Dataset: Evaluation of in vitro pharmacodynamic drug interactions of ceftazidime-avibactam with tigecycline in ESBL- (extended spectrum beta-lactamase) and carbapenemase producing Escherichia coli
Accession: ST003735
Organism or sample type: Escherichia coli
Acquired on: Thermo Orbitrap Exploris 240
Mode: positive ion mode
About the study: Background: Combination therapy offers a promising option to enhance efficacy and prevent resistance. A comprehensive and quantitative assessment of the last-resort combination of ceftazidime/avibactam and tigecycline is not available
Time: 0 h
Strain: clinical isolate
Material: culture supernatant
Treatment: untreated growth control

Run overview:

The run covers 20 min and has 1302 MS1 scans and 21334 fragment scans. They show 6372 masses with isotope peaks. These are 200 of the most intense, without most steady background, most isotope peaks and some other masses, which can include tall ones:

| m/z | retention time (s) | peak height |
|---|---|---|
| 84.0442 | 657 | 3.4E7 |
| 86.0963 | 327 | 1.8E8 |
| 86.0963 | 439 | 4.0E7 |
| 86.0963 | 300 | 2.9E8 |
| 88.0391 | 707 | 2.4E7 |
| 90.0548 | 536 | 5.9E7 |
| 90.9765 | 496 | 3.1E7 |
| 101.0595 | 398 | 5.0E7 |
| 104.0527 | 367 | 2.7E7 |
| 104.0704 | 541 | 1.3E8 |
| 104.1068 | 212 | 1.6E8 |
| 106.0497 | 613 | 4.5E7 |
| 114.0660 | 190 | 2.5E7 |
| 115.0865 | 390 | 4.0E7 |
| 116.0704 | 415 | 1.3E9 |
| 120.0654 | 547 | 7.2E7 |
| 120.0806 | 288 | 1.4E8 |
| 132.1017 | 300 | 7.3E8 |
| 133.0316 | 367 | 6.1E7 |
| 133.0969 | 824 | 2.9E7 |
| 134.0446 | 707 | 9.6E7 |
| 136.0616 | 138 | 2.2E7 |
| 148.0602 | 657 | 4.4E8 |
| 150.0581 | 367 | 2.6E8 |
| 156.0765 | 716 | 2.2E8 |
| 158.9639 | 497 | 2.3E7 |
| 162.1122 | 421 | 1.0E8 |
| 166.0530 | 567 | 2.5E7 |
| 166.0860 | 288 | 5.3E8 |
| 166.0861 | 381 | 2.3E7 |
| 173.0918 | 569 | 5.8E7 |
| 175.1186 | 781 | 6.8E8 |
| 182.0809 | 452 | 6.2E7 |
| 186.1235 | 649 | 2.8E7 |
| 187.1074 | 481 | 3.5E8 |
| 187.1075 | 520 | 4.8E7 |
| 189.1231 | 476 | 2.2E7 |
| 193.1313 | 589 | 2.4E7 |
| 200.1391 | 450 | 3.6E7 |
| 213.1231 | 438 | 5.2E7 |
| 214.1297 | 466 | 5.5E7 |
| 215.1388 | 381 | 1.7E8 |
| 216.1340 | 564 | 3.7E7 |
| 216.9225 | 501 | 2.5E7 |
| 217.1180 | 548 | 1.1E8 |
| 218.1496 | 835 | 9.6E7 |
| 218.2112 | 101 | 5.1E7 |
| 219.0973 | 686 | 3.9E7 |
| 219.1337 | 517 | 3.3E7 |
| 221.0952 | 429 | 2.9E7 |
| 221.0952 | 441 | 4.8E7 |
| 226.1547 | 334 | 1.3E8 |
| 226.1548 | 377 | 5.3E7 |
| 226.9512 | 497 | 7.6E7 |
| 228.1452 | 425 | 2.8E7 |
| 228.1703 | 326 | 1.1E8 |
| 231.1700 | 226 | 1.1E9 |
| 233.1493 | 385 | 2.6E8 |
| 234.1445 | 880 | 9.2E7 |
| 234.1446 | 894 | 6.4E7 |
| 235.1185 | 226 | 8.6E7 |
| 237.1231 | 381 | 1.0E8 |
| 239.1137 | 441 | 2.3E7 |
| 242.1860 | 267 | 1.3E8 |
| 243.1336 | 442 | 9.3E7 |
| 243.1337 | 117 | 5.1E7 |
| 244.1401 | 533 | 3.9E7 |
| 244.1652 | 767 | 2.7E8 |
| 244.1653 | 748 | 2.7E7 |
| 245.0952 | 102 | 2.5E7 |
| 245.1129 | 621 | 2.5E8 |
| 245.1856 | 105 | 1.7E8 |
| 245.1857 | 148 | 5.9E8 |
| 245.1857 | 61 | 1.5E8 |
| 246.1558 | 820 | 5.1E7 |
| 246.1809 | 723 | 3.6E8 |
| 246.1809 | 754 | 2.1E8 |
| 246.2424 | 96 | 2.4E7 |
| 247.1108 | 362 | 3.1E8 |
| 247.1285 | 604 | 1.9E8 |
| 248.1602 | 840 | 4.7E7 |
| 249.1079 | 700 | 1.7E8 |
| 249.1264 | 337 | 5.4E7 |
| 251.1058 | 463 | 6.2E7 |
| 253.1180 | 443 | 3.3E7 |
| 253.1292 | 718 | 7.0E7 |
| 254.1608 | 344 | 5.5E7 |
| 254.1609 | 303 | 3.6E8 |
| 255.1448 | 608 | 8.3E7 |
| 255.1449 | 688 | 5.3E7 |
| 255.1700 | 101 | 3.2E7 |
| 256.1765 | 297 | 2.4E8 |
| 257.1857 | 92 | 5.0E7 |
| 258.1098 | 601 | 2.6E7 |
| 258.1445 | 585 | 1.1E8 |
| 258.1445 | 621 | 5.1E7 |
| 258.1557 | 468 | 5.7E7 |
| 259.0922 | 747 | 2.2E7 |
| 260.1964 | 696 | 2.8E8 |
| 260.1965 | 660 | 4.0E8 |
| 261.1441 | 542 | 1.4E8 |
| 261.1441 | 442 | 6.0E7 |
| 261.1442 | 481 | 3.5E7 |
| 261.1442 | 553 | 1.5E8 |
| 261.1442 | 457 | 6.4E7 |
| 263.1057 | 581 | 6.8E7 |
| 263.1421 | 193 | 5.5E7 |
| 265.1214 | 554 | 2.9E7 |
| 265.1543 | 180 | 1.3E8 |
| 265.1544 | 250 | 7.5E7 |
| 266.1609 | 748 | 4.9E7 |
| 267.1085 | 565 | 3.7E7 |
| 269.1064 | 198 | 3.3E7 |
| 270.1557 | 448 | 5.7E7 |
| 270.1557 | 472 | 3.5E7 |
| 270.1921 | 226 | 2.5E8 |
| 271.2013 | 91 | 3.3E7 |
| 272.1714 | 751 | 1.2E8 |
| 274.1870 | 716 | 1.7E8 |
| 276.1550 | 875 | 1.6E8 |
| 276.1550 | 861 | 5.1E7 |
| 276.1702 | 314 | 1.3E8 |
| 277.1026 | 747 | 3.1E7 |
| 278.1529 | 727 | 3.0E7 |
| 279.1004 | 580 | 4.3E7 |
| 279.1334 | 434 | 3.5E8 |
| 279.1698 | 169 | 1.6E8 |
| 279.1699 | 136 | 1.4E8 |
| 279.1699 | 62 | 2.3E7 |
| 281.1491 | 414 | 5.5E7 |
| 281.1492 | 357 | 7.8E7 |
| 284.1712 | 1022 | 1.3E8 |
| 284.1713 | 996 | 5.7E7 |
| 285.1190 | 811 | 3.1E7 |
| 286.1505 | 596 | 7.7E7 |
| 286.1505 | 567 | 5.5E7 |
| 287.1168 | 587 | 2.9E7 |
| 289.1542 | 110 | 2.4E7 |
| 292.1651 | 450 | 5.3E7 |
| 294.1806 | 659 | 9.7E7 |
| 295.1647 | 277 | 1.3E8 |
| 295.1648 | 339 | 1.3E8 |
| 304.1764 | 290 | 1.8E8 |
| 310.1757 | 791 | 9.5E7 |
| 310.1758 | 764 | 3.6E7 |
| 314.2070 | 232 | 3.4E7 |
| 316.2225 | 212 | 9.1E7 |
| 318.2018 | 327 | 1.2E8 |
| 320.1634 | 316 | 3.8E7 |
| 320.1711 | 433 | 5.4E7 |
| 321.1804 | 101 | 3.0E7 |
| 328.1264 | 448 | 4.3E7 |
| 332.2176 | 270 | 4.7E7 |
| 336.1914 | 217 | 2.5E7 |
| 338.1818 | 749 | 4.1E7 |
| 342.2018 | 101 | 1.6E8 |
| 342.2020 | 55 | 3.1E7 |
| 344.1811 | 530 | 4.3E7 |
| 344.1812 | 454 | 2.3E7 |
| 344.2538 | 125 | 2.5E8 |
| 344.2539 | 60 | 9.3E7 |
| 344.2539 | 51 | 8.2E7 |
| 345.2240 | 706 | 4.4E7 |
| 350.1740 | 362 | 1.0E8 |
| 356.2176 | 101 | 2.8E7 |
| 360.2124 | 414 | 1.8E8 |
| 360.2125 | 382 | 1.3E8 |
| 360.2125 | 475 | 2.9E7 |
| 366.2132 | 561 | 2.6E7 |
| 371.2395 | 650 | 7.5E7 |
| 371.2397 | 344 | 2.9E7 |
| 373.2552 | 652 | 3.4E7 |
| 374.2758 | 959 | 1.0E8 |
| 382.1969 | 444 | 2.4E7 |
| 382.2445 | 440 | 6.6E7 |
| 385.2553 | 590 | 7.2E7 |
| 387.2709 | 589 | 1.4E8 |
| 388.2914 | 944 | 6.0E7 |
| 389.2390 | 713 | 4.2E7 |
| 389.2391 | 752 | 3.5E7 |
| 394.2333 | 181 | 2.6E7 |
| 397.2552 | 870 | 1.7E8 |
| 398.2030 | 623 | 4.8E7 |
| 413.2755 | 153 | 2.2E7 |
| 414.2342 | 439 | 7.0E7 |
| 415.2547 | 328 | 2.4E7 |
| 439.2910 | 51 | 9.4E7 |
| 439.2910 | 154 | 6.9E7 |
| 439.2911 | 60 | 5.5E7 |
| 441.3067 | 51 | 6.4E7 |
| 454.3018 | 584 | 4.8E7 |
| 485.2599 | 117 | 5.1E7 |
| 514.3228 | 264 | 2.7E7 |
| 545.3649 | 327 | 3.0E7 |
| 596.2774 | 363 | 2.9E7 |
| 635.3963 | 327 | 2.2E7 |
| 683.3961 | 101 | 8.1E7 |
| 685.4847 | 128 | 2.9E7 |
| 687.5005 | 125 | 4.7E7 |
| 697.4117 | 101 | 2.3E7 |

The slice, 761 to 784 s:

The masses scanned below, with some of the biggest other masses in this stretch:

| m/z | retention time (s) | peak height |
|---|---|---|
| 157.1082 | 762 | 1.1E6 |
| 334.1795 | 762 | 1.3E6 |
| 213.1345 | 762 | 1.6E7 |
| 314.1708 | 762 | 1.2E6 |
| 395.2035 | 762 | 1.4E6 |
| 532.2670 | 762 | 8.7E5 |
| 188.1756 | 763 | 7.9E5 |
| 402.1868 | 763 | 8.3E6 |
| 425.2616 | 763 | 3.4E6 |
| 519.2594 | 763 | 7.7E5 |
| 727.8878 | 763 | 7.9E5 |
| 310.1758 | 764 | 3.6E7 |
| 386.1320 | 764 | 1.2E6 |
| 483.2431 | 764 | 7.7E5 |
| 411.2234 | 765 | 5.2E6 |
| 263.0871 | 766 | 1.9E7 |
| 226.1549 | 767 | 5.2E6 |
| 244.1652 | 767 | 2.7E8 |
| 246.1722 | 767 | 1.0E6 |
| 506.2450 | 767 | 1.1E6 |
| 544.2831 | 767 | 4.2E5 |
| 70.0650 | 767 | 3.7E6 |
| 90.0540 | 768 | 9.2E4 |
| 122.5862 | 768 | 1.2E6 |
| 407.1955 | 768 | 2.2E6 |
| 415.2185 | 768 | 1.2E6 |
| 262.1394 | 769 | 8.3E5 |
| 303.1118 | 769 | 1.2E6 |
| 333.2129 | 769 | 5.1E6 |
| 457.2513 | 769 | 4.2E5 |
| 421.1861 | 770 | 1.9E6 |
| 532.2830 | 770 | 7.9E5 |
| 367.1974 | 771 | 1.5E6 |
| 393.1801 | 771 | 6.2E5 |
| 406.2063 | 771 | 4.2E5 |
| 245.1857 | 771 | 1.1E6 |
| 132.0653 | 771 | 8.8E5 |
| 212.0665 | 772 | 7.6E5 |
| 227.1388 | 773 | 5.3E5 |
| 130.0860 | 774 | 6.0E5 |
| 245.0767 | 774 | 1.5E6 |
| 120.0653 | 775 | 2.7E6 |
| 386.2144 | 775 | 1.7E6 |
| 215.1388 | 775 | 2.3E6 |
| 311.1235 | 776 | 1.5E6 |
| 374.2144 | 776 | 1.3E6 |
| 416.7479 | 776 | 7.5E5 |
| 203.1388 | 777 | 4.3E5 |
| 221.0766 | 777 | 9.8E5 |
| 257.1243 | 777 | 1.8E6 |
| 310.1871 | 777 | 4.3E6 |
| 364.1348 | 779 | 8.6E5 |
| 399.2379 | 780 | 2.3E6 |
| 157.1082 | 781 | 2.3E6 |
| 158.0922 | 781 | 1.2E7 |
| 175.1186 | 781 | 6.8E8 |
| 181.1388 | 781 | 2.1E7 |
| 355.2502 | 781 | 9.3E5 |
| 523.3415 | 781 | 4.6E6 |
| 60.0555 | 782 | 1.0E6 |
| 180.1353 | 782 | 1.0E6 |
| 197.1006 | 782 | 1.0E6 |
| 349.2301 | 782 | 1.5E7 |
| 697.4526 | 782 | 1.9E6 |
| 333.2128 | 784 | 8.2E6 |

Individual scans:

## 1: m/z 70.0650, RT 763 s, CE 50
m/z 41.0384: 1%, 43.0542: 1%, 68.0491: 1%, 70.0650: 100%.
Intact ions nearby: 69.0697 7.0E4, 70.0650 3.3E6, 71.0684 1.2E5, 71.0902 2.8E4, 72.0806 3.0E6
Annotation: The ion is C4H8N+. (p = 0.99).
Assigned peaks: 41.0384 = C3H5+ (loss of CH3N); 43.0542 = C3H7+ (loss of HCN); 70.0650 = precursor

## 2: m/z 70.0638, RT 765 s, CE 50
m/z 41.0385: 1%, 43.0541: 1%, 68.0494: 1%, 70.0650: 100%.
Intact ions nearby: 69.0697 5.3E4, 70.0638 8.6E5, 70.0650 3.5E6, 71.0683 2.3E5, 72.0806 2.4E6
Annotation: Best ion formula, uncertain: C4H8N+. (p = 0.88).
Assigned peaks: 41.0385 = C3H5+ (loss of CH3N); 43.0541 = C3H7+ (loss of HCN); 70.0650 = precursor

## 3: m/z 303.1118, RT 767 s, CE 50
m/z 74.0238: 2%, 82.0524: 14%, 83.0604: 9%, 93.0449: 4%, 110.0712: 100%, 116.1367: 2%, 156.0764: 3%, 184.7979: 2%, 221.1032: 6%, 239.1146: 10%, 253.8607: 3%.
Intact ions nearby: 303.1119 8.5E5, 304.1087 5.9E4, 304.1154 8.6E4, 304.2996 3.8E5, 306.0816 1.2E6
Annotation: Likely formula C11H18N4O4S ([M+H]+, ion C11H19N4O4S+). (p = 0.96). Likely class: Carboxylic acids and derivatives.
Candidates for C11H18N4O4S [M+H]+, with the chance of each: CS(=O)CCC(NC(=O)C(N)Cc1cnc[nH]1)C(=O)O, p=0.25; not listed, p=0.75
Assigned peaks: 83.0604 = C4H7N2+; 110.0712 = C5H8N3+; 221.1032 = C10H13N4O2+; 239.1146 = C10H15N4O3+ (loss of CH4OS)

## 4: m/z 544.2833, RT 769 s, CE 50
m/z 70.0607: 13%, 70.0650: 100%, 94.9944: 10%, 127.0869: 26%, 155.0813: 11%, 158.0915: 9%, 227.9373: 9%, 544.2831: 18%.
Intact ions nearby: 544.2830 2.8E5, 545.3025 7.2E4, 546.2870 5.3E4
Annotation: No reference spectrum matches. Tentative formulas, best first: C29H42N3O5S+, score 0.15. Low-mass fragments fit 155.0813 C7H11N2O2+, 127.0869 C6H11N2O+, 70.0650 C4H8N+. Commonly read as 70.0650 (proline immonium), though other structures fit.

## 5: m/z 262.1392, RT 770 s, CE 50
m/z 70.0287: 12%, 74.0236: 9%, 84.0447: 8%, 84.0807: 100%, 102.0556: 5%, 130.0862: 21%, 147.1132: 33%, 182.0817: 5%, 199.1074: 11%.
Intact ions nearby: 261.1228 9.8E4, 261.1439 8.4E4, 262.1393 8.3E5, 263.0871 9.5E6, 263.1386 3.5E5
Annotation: Likely formula C10H19N3O5 ([M+H]+, ion C10H20N3O5+). (p = 0.99). Likely class: Carboxylic acids and derivatives.
Candidates for C10H19N3O5 [M+H]+, with the chance of each: N6-beta-Aspartyllysine, NC(CCCCNC(=O)CC(N)C(=O)O)C(=O)O, p=0.14; not listed, p=0.86
Assigned peaks: 70.0287 = C3H4NO+; 74.0236 = C2H4NO2+; 84.0447 = C4H6NO+; 84.0807 = C5H10N+; 102.0556 = C4H8NO2+; 130.0862 = C6H12NO2+; 147.1132 = C6H15N2O2+; 182.0817 = C9H12NO3+; 199.1074 = C9H15N2O3+ (loss of CH5NO2)

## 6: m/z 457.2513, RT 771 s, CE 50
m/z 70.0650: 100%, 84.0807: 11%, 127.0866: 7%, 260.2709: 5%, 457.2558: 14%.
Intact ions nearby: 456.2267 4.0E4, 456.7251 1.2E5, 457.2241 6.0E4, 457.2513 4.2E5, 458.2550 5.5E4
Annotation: Best ion formula, uncertain: C18H33N8O6+. (p = 0.58).
Assigned peaks: 70.0650 = C4H8N+; 84.0807 = C5H10N+; 127.0866 = C6H11N2O+; 457.2558 = precursor

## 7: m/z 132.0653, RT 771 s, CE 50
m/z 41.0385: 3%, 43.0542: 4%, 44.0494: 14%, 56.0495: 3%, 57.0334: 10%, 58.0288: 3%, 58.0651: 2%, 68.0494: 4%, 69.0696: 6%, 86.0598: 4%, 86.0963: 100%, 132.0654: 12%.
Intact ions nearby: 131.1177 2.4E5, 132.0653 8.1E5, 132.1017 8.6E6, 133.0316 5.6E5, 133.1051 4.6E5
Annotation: The ion is C5H10NO3+. Some main peaks are unassigned, so the spectrum may be mixed. The spectrum may be mixed.

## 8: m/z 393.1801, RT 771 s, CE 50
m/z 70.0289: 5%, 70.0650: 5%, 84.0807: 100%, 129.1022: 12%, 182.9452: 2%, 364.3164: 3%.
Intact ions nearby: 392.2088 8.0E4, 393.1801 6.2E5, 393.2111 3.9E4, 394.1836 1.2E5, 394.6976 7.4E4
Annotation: Tentatively Lys-Met-Asp, CSCCC(NC(=O)C(N)CCCCN)C(=O)NC(CC(=O)O)C(=O)O or a related isomer (C15H28N4O6S, [M+H]+). (p = 0.51).
Assigned peaks: 70.0289 = C3H4NO+; 70.0650 = C4H8N+; 84.0807 = C5H10N+; 129.1022 = C6H13N2O+

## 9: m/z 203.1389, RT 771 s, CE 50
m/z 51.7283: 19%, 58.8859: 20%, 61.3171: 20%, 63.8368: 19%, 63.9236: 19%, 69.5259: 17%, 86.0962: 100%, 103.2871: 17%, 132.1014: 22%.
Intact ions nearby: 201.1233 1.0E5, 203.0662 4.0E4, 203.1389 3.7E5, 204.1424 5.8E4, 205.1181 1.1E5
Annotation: Likely formula C9H18N2O3 ([M+H]+, ion C9H19N2O3+). Some main peaks are unassigned, so the spectrum may be mixed.

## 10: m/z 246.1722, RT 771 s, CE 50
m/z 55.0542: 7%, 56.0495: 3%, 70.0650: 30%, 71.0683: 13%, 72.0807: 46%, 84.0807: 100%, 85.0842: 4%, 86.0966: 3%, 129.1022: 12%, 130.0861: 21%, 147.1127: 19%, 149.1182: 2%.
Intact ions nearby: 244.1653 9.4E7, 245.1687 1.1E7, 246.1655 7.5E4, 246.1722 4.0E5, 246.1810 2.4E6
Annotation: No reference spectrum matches. No formula scored well. Low-mass fragments fit 84.0807 C5H10N+, 72.0807 C4H10N+, 70.0650 C4H8N+, 55.0542 C4H7+. Commonly read as 84.0807 (lysine or pipecolate immonium), 70.0650 (proline immonium), though other structures fit. The spectrum may be mixed.

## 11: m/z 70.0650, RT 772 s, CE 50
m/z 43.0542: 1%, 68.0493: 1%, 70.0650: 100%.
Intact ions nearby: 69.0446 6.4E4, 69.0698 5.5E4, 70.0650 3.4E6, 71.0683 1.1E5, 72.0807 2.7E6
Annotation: The ion is C4H8N+. (p = 0.99).
Assigned peaks: 43.0542 = C3H7+ (loss of HCN); 70.0650 = precursor

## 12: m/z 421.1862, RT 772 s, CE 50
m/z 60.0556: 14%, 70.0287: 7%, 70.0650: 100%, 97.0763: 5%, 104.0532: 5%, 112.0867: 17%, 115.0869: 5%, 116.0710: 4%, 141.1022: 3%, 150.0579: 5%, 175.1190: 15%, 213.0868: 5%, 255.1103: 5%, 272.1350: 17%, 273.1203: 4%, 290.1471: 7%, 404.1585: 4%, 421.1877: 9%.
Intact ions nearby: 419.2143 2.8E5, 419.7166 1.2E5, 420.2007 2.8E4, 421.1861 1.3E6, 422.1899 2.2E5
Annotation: Tentatively Arg-Asp-Met, CSCCC(NC(=O)C(CC(=O)O)NC(=O)C(N)CCCN=C(N)N)C(=O)O or a related isomer (C15H28N6O6S, [M+H]+). (p = 0.59). Likely class: Polypeptides.
Assigned peaks: 70.0287 = C3H4NO+; 70.0650 = C4H8N+; 97.0763 = C5H9N2+; 104.0532 = C4H10NS+; 112.0867 = C5H10N3+; 115.0869 = C5H11N2O+; 150.0579 = C5H12NO2S+; 175.1190 = C6H15N4O2+; 213.0868 = C9H13N2O4+; 272.1350 = C10H18N5O4+; 421.1877 = precursor

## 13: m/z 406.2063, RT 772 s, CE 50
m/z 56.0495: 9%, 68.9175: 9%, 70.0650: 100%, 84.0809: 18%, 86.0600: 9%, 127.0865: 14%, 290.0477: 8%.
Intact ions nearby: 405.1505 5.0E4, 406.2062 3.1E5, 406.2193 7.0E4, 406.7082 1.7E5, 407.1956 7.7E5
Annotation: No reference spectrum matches. No formula scored well. Low-mass fragments fit 127.0865 C6H11N2O+, 86.0600 C4H8NO+, 84.0809 C5H10N+, 70.0650 C4H8N+, 56.0495 C3H6N+. Commonly read as 84.0809 (lysine or pipecolate immonium), 70.0650 (proline immonium), though other structures fit.

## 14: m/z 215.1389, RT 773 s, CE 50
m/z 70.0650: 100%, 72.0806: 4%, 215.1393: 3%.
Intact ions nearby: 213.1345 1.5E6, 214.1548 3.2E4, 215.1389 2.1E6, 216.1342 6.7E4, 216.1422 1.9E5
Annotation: [M+H]+ of C10H18N2O3; probably H-Pro-Val-OH, CC(C)C(NC(=O)C1CCCN1)C(=O)O or a near isomer. (p = 0.78). Likely class: Carboxylic acids and derivatives.
Assigned peaks: 70.0650 = C4H8N+; 215.1393 = precursor

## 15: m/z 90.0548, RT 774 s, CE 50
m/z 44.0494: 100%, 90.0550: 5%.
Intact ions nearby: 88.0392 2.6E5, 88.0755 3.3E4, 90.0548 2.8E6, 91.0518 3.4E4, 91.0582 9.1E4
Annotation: [M+H]+ of C3H7NO2; best candidate, uncertain: Alanine, CC(N)C(=O)O. (p = 0.51). Likely class: Carboxylic acids and derivatives.
Candidates for C3H7NO2 [M+H]+, with the chance of each: Alanine, CC(N)C(=O)O, p=0.51; Sarcosine, CNCC(=O)O, p=0.13; not listed, p=0.36
Assigned peaks: 44.0494 = C2H6N+ (loss of CH2O2); 90.0550 = precursor

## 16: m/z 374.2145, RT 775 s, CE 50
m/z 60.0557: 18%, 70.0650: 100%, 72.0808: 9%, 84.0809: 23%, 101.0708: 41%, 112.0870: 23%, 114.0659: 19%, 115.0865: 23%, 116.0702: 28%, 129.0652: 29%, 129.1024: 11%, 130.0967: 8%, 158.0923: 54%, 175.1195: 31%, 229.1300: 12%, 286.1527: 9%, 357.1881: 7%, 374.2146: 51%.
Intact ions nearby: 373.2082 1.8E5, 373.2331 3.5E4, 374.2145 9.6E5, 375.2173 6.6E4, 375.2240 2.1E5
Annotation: Likely formula C14H27N7O5 ([M+H]+, ion C14H28N7O5+). (p = 0.84). Likely class: Polypeptides.
Assigned peaks: 70.0650 = C4H8N+; 72.0808 = C4H10N+; 84.0809 = C5H10N+; 101.0708 = C4H9N2O+; 112.0870 = C5H10N3+; 114.0659 = C4H8N3O+; 115.0865 = C5H11N2O+; 116.0702 = C5H10NO2+; 129.0652 = C5H9N2O2+; 129.1024 = C6H13N2O+; 130.0967 = C5H12N3O+; 158.0923 = C6H12N3O2+; 175.1195 = C6H15N4O2+; 229.1300 = C9H17N4O3+; 357.1881 = C14H25N6O5+ (loss of NH3); 374.2146 = precursor

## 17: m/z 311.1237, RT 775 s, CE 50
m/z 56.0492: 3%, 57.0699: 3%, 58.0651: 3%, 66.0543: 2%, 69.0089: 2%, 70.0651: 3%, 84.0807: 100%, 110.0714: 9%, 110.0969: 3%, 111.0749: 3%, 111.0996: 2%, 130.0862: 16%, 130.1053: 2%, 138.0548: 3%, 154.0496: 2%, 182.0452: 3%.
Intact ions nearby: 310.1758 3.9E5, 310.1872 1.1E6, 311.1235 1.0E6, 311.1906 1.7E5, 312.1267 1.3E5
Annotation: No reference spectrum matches. Tentative formulas, best first: C14H19N2O6+, score 0.56. If right, neutral C14H18N2O6, [M+H]+. If C14H19N2O6+: assigned product ions: 130.0862 C6H12NO2+, 84.0807 C5H10N+.

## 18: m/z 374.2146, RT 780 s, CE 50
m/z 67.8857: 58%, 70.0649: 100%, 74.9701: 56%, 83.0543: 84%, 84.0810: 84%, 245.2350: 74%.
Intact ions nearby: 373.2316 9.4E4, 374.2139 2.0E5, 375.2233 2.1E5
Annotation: Best ion formula, uncertain: C14H28N7O5+. This scan alone may not settle the call. Some main peaks are unassigned, so the spectrum may be mixed.

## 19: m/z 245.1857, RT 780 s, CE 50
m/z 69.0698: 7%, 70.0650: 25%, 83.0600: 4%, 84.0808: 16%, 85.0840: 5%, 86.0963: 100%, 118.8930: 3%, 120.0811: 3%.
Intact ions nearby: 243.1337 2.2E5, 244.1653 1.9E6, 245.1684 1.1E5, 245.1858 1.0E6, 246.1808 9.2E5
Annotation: Tentatively H-Leu-Ile-OH, CCC(C)C(NC(=O)C(N)CC(C)C)C(=O)O or a related isomer (C12H24N2O3, [M+H]+). (p = 0.56). Likely class: Carboxylic acids and derivatives.
Assigned peaks: 69.0698 = C5H9+; 70.0650 = C4H8N+; 84.0808 = C5H10N+; 86.0963 = C5H12N+

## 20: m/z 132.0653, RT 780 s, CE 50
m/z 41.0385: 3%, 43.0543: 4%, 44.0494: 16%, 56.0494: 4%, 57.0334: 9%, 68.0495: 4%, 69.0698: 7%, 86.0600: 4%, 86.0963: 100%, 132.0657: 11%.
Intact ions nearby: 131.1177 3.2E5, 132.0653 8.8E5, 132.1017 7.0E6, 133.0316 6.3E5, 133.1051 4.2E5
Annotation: The ion is C5H10NO3+. Some main peaks are unassigned, so the spectrum may be mixed. The spectrum may be mixed.

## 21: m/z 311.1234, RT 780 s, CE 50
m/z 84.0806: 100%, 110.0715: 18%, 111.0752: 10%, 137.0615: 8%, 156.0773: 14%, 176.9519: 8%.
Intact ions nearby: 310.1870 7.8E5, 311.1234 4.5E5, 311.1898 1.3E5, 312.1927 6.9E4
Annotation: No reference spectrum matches. No formula scored well. Low-mass fragments fit 110.0715 C5H8N3+, 84.0806 C5H10N+. Commonly read as 110.0715 (histidine immonium), 84.0806 (lysine or pipecolate immonium), though other structures fit.

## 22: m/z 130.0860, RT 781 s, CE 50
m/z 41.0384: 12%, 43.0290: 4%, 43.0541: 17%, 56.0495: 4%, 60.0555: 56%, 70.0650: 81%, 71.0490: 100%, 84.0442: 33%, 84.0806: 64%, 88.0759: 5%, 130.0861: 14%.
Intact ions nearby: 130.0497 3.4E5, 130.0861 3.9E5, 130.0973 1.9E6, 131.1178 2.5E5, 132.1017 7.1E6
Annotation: Likely formula C6H11NO2 ([M+H]+, ion C6H12NO2+). (p = 0.86) The spectrum may be mixed.
Candidates for C6H11NO2 [M+H]+, with the chance of each: 4-Acetamidobutanal, CC(=O)NCCCC=O, p=0.27; Pipecolic acid, O=C(O)C1CCCCN1, p=0.04; not listed, p=0.69
Assigned peaks: 41.0384 = C3H5+ (loss of C3H7NO2); 43.0541 = C3H7+ (loss of C3H5NO2); 70.0650 = C4H8N+ (loss of C2H4O2); 71.0490 = C4H7O+ (loss of C2H5NO); 84.0442 = C4H6NO+ (loss of C2H6O); 84.0806 = C5H10N+ (loss of CH2O2); 88.0759 = C4H10NO+ (loss of C2H2O); 130.0861 = precursor

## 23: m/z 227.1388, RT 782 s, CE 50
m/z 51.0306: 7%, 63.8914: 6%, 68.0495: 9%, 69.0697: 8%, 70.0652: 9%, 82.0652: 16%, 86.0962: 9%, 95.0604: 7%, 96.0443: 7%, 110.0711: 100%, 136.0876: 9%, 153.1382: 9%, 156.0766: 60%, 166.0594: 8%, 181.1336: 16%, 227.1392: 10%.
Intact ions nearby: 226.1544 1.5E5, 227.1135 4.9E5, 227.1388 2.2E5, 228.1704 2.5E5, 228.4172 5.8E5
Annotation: Best ion formula, uncertain: C11H19N2O3+. This scan alone may not settle the call. The spectrum may be mixed.

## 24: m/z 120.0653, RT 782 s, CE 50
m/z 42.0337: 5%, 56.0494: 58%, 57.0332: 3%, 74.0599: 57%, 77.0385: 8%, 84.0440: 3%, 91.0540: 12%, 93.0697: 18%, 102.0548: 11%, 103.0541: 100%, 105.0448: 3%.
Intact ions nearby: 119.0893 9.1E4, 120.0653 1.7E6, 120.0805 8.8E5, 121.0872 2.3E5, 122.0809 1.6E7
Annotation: The ion is C4H10NO3+.

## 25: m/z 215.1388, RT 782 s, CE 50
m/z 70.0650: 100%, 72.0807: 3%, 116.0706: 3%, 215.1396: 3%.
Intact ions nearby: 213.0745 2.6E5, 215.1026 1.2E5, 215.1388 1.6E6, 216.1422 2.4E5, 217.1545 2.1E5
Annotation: [M+H]+ of C10H18N2O3; probably H-Pro-Val-OH, CC(C)C(NC(=O)C1CCCN1)C(=O)O or a near isomer. (p = 0.78). Likely class: Carboxylic acids and derivatives.
Assigned peaks: 70.0650 = C4H8N+; 215.1396 = precursor

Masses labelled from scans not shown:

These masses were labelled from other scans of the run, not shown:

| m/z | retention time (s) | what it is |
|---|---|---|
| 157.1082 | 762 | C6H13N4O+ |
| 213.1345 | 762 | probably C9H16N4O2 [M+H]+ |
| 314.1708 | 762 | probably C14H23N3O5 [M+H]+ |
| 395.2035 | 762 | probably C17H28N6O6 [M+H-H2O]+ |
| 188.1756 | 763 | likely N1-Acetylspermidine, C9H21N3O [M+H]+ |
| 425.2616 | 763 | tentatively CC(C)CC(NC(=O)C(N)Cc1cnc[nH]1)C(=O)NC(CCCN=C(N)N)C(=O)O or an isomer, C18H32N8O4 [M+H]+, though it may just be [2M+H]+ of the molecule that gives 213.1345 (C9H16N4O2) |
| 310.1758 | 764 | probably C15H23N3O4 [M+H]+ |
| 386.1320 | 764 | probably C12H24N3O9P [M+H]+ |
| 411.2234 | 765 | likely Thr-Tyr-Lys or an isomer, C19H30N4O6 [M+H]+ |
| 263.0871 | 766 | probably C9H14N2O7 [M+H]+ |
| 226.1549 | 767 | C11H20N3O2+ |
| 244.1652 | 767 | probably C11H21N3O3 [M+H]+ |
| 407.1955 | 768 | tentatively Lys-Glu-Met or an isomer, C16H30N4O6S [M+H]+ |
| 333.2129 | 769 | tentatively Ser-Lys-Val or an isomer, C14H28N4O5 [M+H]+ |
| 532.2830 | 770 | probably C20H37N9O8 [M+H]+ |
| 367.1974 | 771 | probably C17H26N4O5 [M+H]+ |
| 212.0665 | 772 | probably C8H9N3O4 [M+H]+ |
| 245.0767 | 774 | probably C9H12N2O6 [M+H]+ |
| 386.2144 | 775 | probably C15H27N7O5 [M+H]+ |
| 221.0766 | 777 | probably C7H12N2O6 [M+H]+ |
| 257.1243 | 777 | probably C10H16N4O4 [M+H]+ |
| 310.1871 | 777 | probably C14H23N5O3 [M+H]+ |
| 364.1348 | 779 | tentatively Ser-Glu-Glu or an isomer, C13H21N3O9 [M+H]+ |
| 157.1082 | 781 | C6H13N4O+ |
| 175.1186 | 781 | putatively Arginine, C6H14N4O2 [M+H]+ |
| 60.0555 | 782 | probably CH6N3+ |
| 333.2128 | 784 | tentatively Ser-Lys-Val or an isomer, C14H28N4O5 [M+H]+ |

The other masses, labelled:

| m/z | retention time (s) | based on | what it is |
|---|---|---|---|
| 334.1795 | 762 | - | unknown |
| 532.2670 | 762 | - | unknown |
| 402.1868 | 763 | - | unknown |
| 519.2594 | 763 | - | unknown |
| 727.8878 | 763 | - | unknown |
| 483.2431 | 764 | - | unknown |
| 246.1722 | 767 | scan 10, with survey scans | probably an isotope peak of 244.1652 |
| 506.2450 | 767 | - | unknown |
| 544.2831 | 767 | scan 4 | unknown |
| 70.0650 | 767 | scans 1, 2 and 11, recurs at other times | C4H8N+ (perhaps background, or a peak's tail) |
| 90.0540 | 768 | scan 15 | tentatively Alanine, C3H7NO2 [M+H]+ |
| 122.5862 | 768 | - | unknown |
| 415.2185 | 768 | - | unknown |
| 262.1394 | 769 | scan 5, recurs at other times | probably C10H19N3O5 [M+H]+ (perhaps background, or a peak's tail) |
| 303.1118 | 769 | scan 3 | probably C11H18N4O4S [M+H]+ |
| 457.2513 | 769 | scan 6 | tentatively C18H33N8O6+ |
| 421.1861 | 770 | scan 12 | tentatively Arg-Asp-Met or an isomer, C15H28N6O6S [M+H]+ |
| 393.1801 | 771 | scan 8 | tentatively Lys-Met-Asp or an isomer, C15H28N4O6S [M+H]+ |
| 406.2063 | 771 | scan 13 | unknown |
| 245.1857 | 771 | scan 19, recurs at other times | tentatively H-Leu-Ile-OH or an isomer, C12H24N2O3 [M+H]+ (perhaps background, or a peak's tail) |
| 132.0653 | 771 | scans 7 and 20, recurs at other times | probably C5H10NO3+ (the spectrum may be mixed) (perhaps background, or a peak's tail) |
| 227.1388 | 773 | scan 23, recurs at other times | tentatively C11H19N2O3+ (the spectrum may be mixed) (perhaps background, or a peak's tail) |
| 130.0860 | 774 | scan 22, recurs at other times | probably C6H11NO2 [M+H]+ (the spectrum may be mixed) (perhaps background, or a peak's tail) |
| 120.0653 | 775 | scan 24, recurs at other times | probably C4H10NO3+ (perhaps background, or a peak's tail) |
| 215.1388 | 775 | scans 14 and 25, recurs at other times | likely H-Pro-Val-OH or an isomer, C10H18N2O3 [M+H]+ (perhaps background, or a peak's tail) |
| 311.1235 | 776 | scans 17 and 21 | unknown |
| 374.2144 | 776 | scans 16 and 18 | probably C14H27N7O5 [M+H]+ |
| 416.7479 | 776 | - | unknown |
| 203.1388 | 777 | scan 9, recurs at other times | probably C9H18N2O3 [M+H]+ (the spectrum may be mixed) (perhaps background, or a peak's tail) |
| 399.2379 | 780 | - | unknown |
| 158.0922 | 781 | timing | probably [M+H-NH3]+ of the molecule that gives 175.1186 (putatively Arginine) |
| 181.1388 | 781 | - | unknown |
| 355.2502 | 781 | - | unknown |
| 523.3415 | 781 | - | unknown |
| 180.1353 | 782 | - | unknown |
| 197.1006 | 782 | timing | probably [M+Na]+ of the molecule that gives 175.1186 (putatively Arginine) |
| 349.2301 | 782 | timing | probably [2M+H]+ of the molecule that gives 175.1186 (putatively Arginine) |
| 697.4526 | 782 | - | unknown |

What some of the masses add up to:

- At 781 s, 4 masses probably come from one molecule, putatively Arginine (C6H14N4O2): 175.1186 [M+H]+, 197.1006 [M+Na]+, 349.2301 [2M+H]+ and 158.0922 [M+H-NH3]+.